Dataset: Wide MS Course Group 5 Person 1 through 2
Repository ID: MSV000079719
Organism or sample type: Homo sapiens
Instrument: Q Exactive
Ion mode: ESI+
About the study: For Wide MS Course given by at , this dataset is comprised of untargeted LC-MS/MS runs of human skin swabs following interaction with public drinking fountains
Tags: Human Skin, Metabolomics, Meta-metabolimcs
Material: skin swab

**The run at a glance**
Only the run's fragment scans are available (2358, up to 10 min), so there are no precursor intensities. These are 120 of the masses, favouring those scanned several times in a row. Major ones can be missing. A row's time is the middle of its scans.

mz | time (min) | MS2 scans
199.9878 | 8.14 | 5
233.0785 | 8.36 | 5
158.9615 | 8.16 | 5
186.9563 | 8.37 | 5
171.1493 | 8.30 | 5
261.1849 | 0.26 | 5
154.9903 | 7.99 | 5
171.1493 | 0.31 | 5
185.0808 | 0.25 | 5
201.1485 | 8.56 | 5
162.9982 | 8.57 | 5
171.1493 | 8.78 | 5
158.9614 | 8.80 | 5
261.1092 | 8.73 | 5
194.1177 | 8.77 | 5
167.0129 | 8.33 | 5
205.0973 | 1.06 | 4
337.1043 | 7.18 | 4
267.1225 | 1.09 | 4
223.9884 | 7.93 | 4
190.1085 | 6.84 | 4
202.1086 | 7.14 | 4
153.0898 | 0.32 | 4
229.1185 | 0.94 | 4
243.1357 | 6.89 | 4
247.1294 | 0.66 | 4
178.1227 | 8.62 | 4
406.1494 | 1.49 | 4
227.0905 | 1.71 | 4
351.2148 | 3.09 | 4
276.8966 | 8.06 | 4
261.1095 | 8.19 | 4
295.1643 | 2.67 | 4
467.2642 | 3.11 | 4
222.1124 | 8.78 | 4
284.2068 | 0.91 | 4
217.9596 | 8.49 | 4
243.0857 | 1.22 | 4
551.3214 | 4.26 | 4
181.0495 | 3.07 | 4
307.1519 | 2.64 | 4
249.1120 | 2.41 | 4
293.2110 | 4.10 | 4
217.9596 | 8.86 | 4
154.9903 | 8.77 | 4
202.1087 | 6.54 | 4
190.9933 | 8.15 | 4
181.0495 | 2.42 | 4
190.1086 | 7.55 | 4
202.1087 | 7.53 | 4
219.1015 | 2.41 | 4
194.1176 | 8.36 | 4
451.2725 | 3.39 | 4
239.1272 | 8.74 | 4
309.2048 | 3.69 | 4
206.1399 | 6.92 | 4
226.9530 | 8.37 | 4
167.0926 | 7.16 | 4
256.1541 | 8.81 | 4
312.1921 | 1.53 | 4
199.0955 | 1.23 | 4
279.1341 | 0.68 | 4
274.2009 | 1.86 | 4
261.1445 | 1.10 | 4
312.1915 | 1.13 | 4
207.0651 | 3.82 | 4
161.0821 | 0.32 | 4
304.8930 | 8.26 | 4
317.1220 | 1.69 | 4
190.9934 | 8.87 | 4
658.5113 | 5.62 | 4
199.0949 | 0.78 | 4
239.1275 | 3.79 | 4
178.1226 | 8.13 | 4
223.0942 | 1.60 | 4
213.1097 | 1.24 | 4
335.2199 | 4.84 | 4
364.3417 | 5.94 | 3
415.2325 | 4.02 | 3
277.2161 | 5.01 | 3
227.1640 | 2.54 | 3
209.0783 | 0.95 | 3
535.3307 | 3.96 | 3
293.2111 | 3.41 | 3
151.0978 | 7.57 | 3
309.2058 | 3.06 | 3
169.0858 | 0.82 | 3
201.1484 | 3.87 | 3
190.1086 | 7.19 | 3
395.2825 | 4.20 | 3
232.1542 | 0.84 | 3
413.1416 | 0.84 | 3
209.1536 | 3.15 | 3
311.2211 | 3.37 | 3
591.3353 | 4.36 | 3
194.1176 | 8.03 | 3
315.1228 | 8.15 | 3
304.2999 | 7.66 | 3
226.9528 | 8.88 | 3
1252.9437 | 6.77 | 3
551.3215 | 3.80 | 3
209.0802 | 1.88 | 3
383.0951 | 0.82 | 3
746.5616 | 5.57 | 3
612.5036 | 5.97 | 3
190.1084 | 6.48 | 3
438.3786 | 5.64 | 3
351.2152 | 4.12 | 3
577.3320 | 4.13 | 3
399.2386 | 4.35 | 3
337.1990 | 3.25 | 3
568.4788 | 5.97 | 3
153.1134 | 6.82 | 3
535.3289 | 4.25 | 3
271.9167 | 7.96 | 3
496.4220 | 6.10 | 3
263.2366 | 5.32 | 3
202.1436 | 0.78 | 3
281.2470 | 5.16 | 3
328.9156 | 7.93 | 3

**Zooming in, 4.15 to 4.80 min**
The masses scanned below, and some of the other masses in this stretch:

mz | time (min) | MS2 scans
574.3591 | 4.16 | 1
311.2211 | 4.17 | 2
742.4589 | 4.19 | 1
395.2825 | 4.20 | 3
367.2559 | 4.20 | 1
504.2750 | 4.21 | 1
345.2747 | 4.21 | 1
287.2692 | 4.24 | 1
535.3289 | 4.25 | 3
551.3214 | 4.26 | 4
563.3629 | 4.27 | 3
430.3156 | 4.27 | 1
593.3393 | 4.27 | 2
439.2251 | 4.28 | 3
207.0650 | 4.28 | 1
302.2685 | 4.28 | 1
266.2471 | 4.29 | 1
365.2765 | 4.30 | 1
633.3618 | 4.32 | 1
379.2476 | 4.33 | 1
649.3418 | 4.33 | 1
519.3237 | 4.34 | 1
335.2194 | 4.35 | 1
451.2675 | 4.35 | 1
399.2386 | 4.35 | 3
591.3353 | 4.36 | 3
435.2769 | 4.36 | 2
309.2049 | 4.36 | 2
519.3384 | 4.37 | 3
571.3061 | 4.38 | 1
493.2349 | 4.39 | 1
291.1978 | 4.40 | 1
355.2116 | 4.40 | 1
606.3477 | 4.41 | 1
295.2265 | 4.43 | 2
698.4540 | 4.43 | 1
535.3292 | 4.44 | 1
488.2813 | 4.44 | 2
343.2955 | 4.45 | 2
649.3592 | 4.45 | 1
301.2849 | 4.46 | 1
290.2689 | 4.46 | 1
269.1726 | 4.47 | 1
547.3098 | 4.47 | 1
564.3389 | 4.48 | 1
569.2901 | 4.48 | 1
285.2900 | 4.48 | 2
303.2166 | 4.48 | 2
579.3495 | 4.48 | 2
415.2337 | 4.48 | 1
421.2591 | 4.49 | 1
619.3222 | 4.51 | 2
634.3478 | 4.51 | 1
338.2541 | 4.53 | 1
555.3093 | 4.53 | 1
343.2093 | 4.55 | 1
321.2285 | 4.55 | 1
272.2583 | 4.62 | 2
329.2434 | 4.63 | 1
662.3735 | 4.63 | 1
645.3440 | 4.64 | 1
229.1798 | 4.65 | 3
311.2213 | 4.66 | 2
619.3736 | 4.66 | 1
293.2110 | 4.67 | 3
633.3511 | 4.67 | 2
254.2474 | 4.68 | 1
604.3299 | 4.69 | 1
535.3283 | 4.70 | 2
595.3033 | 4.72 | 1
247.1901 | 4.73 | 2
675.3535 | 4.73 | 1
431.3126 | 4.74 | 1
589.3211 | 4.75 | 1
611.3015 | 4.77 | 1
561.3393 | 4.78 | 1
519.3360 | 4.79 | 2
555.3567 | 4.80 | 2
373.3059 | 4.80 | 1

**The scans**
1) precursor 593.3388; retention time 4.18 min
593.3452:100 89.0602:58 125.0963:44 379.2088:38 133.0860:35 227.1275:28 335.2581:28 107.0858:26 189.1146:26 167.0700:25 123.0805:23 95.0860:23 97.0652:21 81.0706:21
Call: Small ions: 107.0858 C8H11+, 97.0652 C6H9O+, 95.0860 C7H11+, 89.0602 C4H9O2+, 81.0706 C6H9+. Commonly read as 89.0602 (polyethylene glycol unit), though other structures fit.

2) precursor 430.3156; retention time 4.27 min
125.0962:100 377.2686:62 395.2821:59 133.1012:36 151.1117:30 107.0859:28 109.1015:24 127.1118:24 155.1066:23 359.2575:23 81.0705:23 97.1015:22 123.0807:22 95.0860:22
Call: C23H44NO6+; most likely C23H40O6 as [M+NH4]+. No structure assigned.
Annotated peaks: 81.0705 = C6H9+; 95.0860 = C7H11+; 97.1015 = C7H13+; 107.0859 = C8H11+; 109.1015 = C8H13+; 127.1118 = C8H15O+; 133.1012 = C10H13+; 151.1117 = C10H15O+; 155.1066 = C9H15O2+; 359.2575 = C23H35O3+; 377.2686 = C23H37O4+ (2 H2O + NH3 lost)

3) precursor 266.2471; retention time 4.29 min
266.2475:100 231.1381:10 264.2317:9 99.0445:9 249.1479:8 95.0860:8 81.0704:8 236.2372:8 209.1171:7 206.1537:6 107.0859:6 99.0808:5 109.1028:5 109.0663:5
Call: Tentative composition C17H32NO+. This ion alone may not settle the call.

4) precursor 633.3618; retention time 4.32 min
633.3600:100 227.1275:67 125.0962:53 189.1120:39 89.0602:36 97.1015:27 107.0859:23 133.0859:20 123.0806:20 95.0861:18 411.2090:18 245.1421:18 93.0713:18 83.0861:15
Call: Small ions: 107.0859 C8H11+, 97.1015 C7H13+, 95.0861 C7H11+, 89.0602 C4H9O2+, 83.0861 C6H11+. Commonly read as 89.0602 (polyethylene glycol unit), though other structures fit.

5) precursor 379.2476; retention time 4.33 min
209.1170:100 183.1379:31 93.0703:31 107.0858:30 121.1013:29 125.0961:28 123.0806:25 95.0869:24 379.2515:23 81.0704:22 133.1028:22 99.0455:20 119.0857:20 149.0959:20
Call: C22H35O5+; most likely C22H34O5 as [M+H]+. No structure assigned.
Annotated peaks: 81.0704 = C6H9+; 93.0703 = C7H9+; 107.0858 = C8H11+; 119.0857 = C9H11+; 121.1013 = C9H13+; 149.0959 = C10H13O+; 183.1379 = C11H19O2+ (C11H16O3 lost); 209.1170 = C12H17O3+ (C10H18O2 lost); 379.2515 = C22H35O5+ precursor

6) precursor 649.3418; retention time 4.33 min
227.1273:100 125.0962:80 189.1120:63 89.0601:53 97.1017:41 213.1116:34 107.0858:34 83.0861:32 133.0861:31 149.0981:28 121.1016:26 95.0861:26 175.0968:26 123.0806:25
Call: Ranked ion formulas (unconfirmed): C31H53O14+ 0.60. Top candidate: [M+H]+ of C31H52O14. Under C31H53O14+: fragment formulas: 227.1273 C12H19O4+, 213.1116 C11H17O4+, 189.1120 C9H17O4+, 175.0968 C8H15O4+, 133.0861 C6H13O3+, 121.1016 C9H13+, 107.0858 C8H11+, 97.1017 C7H13+, 95.0861 C7H11+, 89.0601 C4H9O2+, 83.0861 C6H11+.

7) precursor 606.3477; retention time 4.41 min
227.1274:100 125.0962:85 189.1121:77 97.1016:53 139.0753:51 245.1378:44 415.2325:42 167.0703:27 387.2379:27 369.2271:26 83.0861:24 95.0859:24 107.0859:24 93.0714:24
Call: Tentative composition C29H52NO12+.
Annotated peaks: 83.0861 = C6H11+; 95.0859 = C7H11+; 97.1016 = C7H13+; 107.0859 = C8H11+; 139.0753 = C8H11O2+; 167.0703 = C9H11O3+; 189.1121 = C9H17O4+; 227.1274 = C12H19O4+; 245.1378 = C12H21O5+; 369.2271 = C20H33O6+; 387.2379 = C20H35O7+; 415.2325 = C21H35O8+ (C8H17NO4 lost)

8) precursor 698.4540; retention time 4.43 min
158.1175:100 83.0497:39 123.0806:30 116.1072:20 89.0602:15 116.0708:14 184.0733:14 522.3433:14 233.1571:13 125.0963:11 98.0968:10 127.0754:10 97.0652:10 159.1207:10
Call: Small ions: 116.1072 C6H14NO+, 116.0708 C5H10NO2+, 98.0968 C6H12N+, 97.0652 C6H9O+, 89.0602 C4H9O2+, 83.0497 C5H7O+.

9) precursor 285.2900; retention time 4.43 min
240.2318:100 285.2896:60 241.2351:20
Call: Likely N-[3-(Dimethylamino)propyl]dodecanamide, CCCCCCCCCCCC(=O)NCCCN(C)C or a close isomer (C17H36N2O, [M+H]+). Likely class: Fatty Acyls.
Annotated peaks: 240.2318 = C15H30NO+ (C2H7N lost); 285.2896 = C17H37N2O+ precursor

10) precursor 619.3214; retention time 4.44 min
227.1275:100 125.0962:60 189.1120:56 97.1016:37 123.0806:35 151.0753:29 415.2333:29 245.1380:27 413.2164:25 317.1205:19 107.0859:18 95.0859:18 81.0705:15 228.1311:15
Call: Small ions: 107.0859 C8H11+, 97.1016 C7H13+, 95.0859 C7H11+, 81.0705 C6H9+. Ranked ion formulas (unconfirmed): C32H47N2O10+ 0.10.

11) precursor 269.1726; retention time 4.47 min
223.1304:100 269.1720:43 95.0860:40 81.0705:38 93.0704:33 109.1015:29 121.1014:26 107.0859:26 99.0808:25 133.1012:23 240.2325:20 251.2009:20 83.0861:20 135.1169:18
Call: Losses from the precursor: C2H6O to 223.1304. Small ions: 99.0808 C6H11O+, 83.0861 C6H11+.

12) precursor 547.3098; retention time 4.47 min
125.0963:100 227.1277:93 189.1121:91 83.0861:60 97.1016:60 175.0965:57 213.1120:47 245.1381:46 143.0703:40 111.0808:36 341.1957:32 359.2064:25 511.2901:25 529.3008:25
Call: Tentative composition C27H47O11+.
Annotated peaks: 83.0861 = C6H11+; 97.1016 = C7H13+; 111.0808 = C7H11O+; 143.0703 = C7H11O3+; 175.0965 = C8H15O4+; 189.1121 = C9H17O4+; 213.1120 = C11H17O4+; 227.1277 = C12H19O4+; 245.1381 = C12H21O5+; 341.1957 = C18H29O6+; 359.2064 = C18H31O7+ (C9H16O4 lost); 511.2901 = C27H43O9+ (2 H2O lost); 529.3008 = C27H45O10+ (H2O lost)

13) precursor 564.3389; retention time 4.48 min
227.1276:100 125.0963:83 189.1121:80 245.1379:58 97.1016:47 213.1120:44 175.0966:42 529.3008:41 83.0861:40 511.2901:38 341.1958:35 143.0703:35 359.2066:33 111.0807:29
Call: Tentative composition C27H50NO11+.
Annotated peaks: 83.0861 = C6H11+; 97.1016 = C7H13+; 111.0807 = C7H11O+; 143.0703 = C7H11O3+; 175.0966 = C8H15O4+; 189.1121 = C9H17O4+; 213.1120 = C11H17O4+; 227.1276 = C12H19O4+; 245.1379 = C12H21O5+; 341.1958 = C18H29O6+; 359.2066 = C18H31O7+; 511.2901 = C27H43O9+ (2 H2O + NH3 lost); 529.3008 = C27H45O10+ (H2O + NH3 lost)

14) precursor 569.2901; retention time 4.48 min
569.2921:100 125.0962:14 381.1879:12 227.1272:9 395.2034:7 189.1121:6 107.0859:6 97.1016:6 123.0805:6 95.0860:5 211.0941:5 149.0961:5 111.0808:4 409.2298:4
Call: Tentative composition C27H46NaO11+. This ion alone may not settle the call.
Annotated peaks: 95.0860 = C7H11+; 97.1016 = C7H13+; 107.0859 = C8H11+; 111.0808 = C7H11O+; 149.0961 = C10H13O+; 189.1121 = C9H17O4+; 211.0941 = C9H16NaO4+; 227.1272 = C12H19O4+; 381.1879 = C18H30NaO7+ (C9H16O4 lost); 395.2034 = C19H32NaO7+ (C8H14O4 lost); 569.2921 = C27H46NaO11+ precursor

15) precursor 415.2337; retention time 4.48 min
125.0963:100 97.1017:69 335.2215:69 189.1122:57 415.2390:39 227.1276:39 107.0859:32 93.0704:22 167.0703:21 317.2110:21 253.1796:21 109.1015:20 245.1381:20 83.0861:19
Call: Tentative composition C21H35O8+. This scan alone may not settle the call.
Annotated peaks: 83.0861 = C6H11+; 93.0704 = C7H9+; 97.1017 = C7H13+; 107.0859 = C8H11+; 109.1015 = C8H13+; 167.0703 = C9H11O3+; 189.1122 = C9H17O4+; 227.1276 = C12H19O4+ (C9H16O4 lost); 245.1381 = C12H21O5+ (C9H14O3 lost); 253.1796 = C15H25O3+ (C6H10O5 lost); 317.2110 = C20H29O3+; 335.2215 = C20H31O4+ (CH4O4 lost)

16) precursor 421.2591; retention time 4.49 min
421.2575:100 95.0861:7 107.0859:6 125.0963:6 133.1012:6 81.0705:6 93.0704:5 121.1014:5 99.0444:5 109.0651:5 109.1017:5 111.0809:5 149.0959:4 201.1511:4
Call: Tentative composition C24H37O6+. This scan alone may not settle the call.
Annotated peaks: 81.0705 = C6H9+; 93.0704 = C7H9+; 95.0861 = C7H11+; 99.0444 = C5H7O2+; 107.0859 = C8H11+; 109.0651 = C7H9O+; 109.1017 = C8H13+; 111.0809 = C7H11O+; 121.1014 = C9H13+; 133.1012 = C10H13+; 149.0959 = C10H13O+; 421.2575 = C24H37O6+ precursor

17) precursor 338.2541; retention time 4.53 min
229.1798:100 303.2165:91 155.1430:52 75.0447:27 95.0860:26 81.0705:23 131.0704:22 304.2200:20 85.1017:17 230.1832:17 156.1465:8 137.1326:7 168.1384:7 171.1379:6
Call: Tentatively [3-(2,3-dihydroxypropoxy)-2-hydroxypropyl] decanoate, CCCCCCCCCC(=O)OCC(O)COCC(O)CO (C16H32O6, [M+NH4]+). Likely class: Glycerolipids.
Annotated peaks: 75.0447 = C3H7O2+; 81.0705 = C6H9+; 85.1017 = C6H13+; 95.0860 = C7H11+; 131.0704 = C6H11O3+; 137.1326 = C10H17+; 155.1430 = C10H19O+; 168.1384 = C10H18NO+; 171.1379 = C10H19O2+; 229.1798 = C13H25O3+; 303.2165 = C16H31O5+ (H2O + NH3 lost)
Chance of each structure for C16H32O6 [M+NH4]+: 0.53 [3-(2,3-dihydroxypropoxy)-2-hydroxypropyl] decanoate, CCCCCCCCCC(=O)OCC(O)COCC(O)CO; 0.04 [2-(2,3-dihydroxypropoxy)-3-hydroxypropyl] decanoate, CCCCCCCCCC(=O)OCC(CO)OCC(O)CO; 0.43 something else

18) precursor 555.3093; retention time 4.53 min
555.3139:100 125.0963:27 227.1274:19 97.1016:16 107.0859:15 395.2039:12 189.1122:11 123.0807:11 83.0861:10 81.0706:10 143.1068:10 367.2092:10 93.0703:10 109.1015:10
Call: Small ions: 143.1068 C8H15O2+, 109.1015 C8H13+, 107.0859 C8H11+, 97.1016 C7H13+, 93.0703 C7H9+, 83.0861 C6H11+, 81.0706 C6H9+. Ranked ion formulas (unconfirmed): C28H47N2O7S+ 0.16.

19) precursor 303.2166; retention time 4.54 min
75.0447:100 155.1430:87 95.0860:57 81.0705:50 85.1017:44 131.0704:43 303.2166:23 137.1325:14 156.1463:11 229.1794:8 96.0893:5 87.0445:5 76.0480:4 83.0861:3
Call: Appears at about the same time as scan 17, and together they fit one molecule, C16H32O6, as [M+NH4]+ there and [M+H-H2O]+ here. So this ion is probably C16H31O5+.
Annotated peaks: 75.0447 = C3H7O2+; 81.0705 = C6H9+; 85.1017 = C6H13+; 87.0445 = C4H7O2+; 95.0860 = C7H11+; 131.0704 = C6H11O3+ (C10H20O2 lost); 137.1325 = C10H17+ (C6H14O5 lost); 155.1430 = C10H19O+ (C6H12O4 lost); 229.1794 = C13H25O3+ (C3H6O2 lost); 303.2166 = C16H31O5+ precursor

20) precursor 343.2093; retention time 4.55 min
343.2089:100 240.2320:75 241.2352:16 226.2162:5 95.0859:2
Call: Appears at about the same time as scan 17, and the two masses fit one molecule, C16H32O6, as [M+NH4]+ there and [M+Na]+ here. That would make the ion C16H32NaO6+.

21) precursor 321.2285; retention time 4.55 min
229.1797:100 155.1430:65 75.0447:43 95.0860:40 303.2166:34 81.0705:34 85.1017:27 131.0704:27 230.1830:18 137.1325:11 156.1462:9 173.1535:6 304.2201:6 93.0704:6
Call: Appears at about the same time as scan 17, and the two masses fit one molecule, C16H32O6, as [M+NH4]+ there and [M+H]+ here. That would make the ion C16H33O6+.
Annotated peaks: 75.0447 = C3H7O2+; 81.0705 = C6H9+; 85.1017 = C6H13+; 93.0704 = C7H9+; 95.0860 = C7H11+; 131.0704 = C6H11O3+ (C10H22O3 lost); 137.1325 = C10H17+; 155.1430 = C10H19O+ (C6H14O5 lost); 173.1535 = C10H21O2+ (C6H12O4 lost); 229.1797 = C13H25O3+ (C3H8O3 lost); 303.2166 = C16H31O5+ (H2O lost)
Chance of each structure for C16H32O6 [M+H]+: 0.32 [3-(2,3-dihydroxypropoxy)-2-hydroxypropyl] decanoate, CCCCCCCCCC(=O)OCC(O)COCC(O)CO; 0.04 [2-(2,3-dihydroxypropoxy)-3-hydroxypropyl] decanoate, CCCCCCCCCC(=O)OCC(CO)OCC(O)CO; 0.64 something else

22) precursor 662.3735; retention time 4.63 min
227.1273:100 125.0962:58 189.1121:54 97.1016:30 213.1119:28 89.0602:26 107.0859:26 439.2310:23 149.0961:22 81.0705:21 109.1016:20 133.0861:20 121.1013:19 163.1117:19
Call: Tentative composition C32H56NO13+. This ion alone may not settle the call.
Annotated peaks: 81.0705 = C6H9+; 89.0602 = C4H9O2+; 97.1016 = C7H13+; 107.0859 = C8H11+; 109.1016 = C8H13+; 121.1013 = C9H13+; 133.0861 = C6H13O3+; 149.0961 = C10H13O+; 163.1117 = C11H15O+; 189.1121 = C9H17O4+; 213.1119 = C11H17O4+; 227.1273 = C12H19O4+; 439.2310 = C23H35O8+

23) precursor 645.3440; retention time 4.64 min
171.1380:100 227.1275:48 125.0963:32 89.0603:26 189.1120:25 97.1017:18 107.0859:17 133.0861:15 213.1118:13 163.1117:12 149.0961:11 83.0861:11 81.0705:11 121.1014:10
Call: Small ions: 133.0861 C6H13O3+, 121.1014 C9H13+, 107.0859 C8H11+, 97.1017 C7H13+, 89.0603 C4H9O2+, 83.0861 C6H11+, 81.0705 C6H9+. Commonly read as 133.0861 (polyethylene glycol unit), 89.0603 (polyethylene glycol unit), though other structures fit. Ranked ion formulas (unconfirmed): C27H53N2O15+ 0.14.

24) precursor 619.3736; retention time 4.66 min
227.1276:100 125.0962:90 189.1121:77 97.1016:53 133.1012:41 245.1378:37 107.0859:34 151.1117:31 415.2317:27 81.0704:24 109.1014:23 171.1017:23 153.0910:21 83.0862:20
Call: Small ions: 133.1012 C10H13+, 109.1014 C8H13+, 107.0859 C8H11+, 97.1016 C7H13+, 83.0862 C6H11+, 81.0704 C6H9+.

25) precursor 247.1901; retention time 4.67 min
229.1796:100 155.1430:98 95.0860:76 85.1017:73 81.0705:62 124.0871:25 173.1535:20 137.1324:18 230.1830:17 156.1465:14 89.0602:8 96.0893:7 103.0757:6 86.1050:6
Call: A weak lead: MG 10:0, C13H26O4, [M+H]+.
Annotated peaks: 81.0705 = C6H9+; 85.1017 = C6H13+ (C7H14O4 lost); 89.0602 = C4H9O2+ (C9H18O2 lost); 95.0860 = C7H11+; 103.0757 = C5H11O2+ (C8H16O2 lost); 137.1324 = C10H17+; 155.1430 = C10H19O+ (C3H8O3 lost); 173.1535 = C10H21O2+ (C3H6O2 lost); 229.1796 = C13H25O3+ (H2O lost)

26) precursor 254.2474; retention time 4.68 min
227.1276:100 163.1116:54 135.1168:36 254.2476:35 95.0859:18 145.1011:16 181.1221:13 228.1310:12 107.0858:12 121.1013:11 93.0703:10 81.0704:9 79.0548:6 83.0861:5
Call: Composition C16H32NO+; not identified further. This ion alone may not settle the call. Some main peaks are unassigned, so the spectrum may be mixed.

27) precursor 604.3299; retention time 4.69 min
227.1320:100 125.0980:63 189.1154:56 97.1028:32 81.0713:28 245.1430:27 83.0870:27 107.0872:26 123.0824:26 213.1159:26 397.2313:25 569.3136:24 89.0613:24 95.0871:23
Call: Unknown.

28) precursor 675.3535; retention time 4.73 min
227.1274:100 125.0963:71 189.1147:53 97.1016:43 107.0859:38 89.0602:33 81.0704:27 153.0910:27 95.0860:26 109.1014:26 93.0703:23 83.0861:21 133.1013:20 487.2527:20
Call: Small ions: 133.1013 C10H13+, 109.1014 C8H13+, 107.0859 C8H11+, 97.1016 C7H13+, 95.0860 C7H11+, 93.0703 C7H9+, 89.0602 C4H9O2+, 83.0861 C6H11+, 81.0704 C6H9+. Commonly read as 89.0602 (polyethylene glycol unit), though other structures fit. Ranked ion formulas (unconfirmed): C28H55N2O16+ 0.11.

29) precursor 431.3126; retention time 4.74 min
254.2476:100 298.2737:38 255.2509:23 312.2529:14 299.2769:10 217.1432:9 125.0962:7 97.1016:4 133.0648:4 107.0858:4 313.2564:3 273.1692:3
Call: [M+H]+ of C22H42N2O6; a weak lead is CCCCCCCCCCCCCC(=O)N(CCO)CCN(CC(=O)O)CC(=O)O or something close to it. This scan alone may not settle the call.
Annotated peaks: 97.1016 = C7H13+; 133.0648 = C9H9O+; 217.1432 = C11H21O4+; 254.2476 = C16H32NO+ (C6H11NO5 lost); 298.2737 = C18H36NO2+ (C4H7NO4 lost); 312.2529 = C18H34NO3+ (C4H9NO3 lost)

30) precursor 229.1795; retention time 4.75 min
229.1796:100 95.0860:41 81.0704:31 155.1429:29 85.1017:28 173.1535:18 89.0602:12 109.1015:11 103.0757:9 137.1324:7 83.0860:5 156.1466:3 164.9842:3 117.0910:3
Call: Elutes with scan 25, and the two masses fit one molecule, C13H26O4, as [M+H]+ there and [M+H-H2O]+ here. Likely the lipid MG 10:0 (C13H26O4, [M+H-H2O]+).
Annotated peaks: 81.0704 = C6H9+ (C7H16O3 lost); 83.0860 = C6H11+ (C7H14O3 lost); 85.1017 = C6H13+ (C7H12O3 lost); 95.0860 = C7H11+ (C6H14O3 lost); 103.0757 = C5H11O2+ (C8H14O lost); 109.1015 = C8H13+ (C5H12O3 lost); 117.0910 = C6H13O2+ (C7H12O lost); 137.1324 = C10H17+ (C3H8O3 lost); 155.1429 = C10H19O+ (C3H6O2 lost); 173.1535 = C10H21O2+ (C3H4O lost); 229.1796 = C13H25O3+ precursor

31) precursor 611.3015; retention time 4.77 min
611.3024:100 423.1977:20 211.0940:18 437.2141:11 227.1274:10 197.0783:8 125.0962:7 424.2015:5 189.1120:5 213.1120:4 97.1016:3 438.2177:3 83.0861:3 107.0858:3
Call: Tentative composition C29H48NaO12+.
Annotated peaks: 83.0861 = C6H11+; 97.1016 = C7H13+; 107.0858 = C8H11+; 189.1120 = C9H17O4+; 197.0783 = C8H14NaO4+; 211.0940 = C9H16NaO4+; 213.1120 = C11H17O4+; 227.1274 = C12H19O4+; 423.1977 = C20H32NaO8+ (C9H16O4 lost); 437.2141 = C21H34NaO8+ (C8H14O4 lost); 611.3024 = C29H48NaO12+ precursor

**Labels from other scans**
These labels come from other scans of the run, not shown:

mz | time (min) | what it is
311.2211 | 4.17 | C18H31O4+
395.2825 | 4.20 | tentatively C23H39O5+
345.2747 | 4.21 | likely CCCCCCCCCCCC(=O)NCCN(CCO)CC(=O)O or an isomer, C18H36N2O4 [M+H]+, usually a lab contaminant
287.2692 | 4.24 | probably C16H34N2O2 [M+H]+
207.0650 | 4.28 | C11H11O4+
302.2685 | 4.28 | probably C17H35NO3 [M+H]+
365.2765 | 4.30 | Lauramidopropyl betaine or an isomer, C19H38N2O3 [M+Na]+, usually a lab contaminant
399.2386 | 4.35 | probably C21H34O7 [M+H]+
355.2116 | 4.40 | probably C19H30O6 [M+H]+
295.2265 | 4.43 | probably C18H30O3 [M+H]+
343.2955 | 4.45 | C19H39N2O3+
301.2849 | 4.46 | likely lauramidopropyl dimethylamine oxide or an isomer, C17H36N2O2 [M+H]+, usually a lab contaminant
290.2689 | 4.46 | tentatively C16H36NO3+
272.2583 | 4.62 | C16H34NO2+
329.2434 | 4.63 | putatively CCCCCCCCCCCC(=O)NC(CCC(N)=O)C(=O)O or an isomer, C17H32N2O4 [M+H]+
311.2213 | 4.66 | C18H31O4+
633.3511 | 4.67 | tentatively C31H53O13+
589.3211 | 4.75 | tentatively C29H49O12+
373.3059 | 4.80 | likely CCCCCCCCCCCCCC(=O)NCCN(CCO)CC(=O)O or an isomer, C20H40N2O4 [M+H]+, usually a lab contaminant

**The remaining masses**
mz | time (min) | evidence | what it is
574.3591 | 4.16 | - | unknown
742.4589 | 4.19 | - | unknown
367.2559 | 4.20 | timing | probably [M+Na]+ of the molecule that gives 345.2747 (likely CCCCCCCCCCCC(=O)NCCN(CCO)CC(=O)O or an isomer), usually a lab contaminant
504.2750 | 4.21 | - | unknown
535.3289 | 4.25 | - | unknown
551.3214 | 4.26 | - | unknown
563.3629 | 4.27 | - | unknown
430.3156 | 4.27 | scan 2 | probably C23H40O6 [M+NH4]+
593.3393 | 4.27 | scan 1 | unknown
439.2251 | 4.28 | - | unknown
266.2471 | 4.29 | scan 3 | tentatively C17H32NO+
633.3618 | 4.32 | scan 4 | unknown
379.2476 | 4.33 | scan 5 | probably C22H34O5 [M+H]+
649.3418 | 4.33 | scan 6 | unknown
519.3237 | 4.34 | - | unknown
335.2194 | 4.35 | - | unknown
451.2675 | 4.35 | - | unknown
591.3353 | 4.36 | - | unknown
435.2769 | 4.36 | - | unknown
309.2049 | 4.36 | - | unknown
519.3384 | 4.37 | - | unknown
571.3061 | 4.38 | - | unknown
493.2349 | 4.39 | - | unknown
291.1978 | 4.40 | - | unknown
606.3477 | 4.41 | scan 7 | tentatively C29H52NO12+
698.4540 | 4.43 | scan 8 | unknown
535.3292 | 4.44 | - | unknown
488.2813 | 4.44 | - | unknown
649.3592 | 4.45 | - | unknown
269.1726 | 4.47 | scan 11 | unknown
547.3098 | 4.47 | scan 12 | tentatively C27H47O11+
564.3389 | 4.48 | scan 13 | tentatively C27H50NO11+
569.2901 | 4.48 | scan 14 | tentatively C27H46NaO11+
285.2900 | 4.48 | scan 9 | likely N-[3-(Dimethylamino)propyl]dodecanamide or an isomer, C17H36N2O [M+H]+, usually a lab contaminant
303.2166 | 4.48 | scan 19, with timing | probably [M+H-H2O]+ of the molecule that gives 338.2541 (C16H32O6)
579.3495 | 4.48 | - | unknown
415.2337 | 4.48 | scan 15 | tentatively C21H35O8+
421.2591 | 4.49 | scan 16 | tentatively C24H37O6+
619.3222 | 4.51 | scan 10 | unknown
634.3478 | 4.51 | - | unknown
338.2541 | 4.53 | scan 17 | tentatively [3-(2,3-dihydroxypropoxy)-2-hydroxypropyl] decanoate, C16H32O6 [M+NH4]+
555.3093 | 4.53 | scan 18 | unknown
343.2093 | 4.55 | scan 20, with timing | probably [M+Na]+ of the molecule that gives 338.2541 (C16H32O6)
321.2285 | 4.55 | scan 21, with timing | probably [M+H]+ of the molecule that gives 338.2541 (C16H32O6)
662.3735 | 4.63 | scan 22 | tentatively C32H56NO13+
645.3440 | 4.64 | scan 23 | unknown
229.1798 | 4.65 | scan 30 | likely MG 10:0, C13H26O4 [M+H-H2O]+
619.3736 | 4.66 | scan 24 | unknown
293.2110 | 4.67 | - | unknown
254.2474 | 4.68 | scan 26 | probably C16H32NO+ (the spectrum may be mixed)
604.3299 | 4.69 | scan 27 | unknown
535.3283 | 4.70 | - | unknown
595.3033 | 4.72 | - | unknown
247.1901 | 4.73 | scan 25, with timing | probably [M+H]+ of the molecule that gives 229.1798 (likely MG 10:0)
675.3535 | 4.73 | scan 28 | unknown
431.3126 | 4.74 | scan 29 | tentatively CCCCCCCCCCCCCC(=O)N(CCO)CCN(CC(=O)O)CC(=O)O or an isomer, C22H42N2O6 [M+H]+, usually a lab contaminant
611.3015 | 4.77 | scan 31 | tentatively C29H48NaO12+
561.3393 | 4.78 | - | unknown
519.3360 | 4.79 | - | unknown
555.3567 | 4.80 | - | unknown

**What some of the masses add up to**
- At 4.21 min, 2 masses probably come from one molecule, likely CCCCCCCCCCCC(=O)NCCN(CCO)CC(=O)O or an isomer (C18H36N2O4), usually a lab contaminant: 345.2747 [M+H]+ and 367.2559 [M+Na]+.
- At 4.53 min, 4 masses probably come from one molecule, tentatively [3-(2,3-dihydroxypropoxy)-2-hydroxypropyl] decanoate (C16H32O6): 338.2541 [M+NH4]+, 321.2285 [M+H]+, 343.2093 [M+Na]+ and 303.2166 [M+H-H2O]+.
- At 4.65 min, 2 masses probably come from one molecule, likely MG 10:0 (C13H26O4): 229.1798 [M+H-H2O]+ and 247.1901 [M+H]+.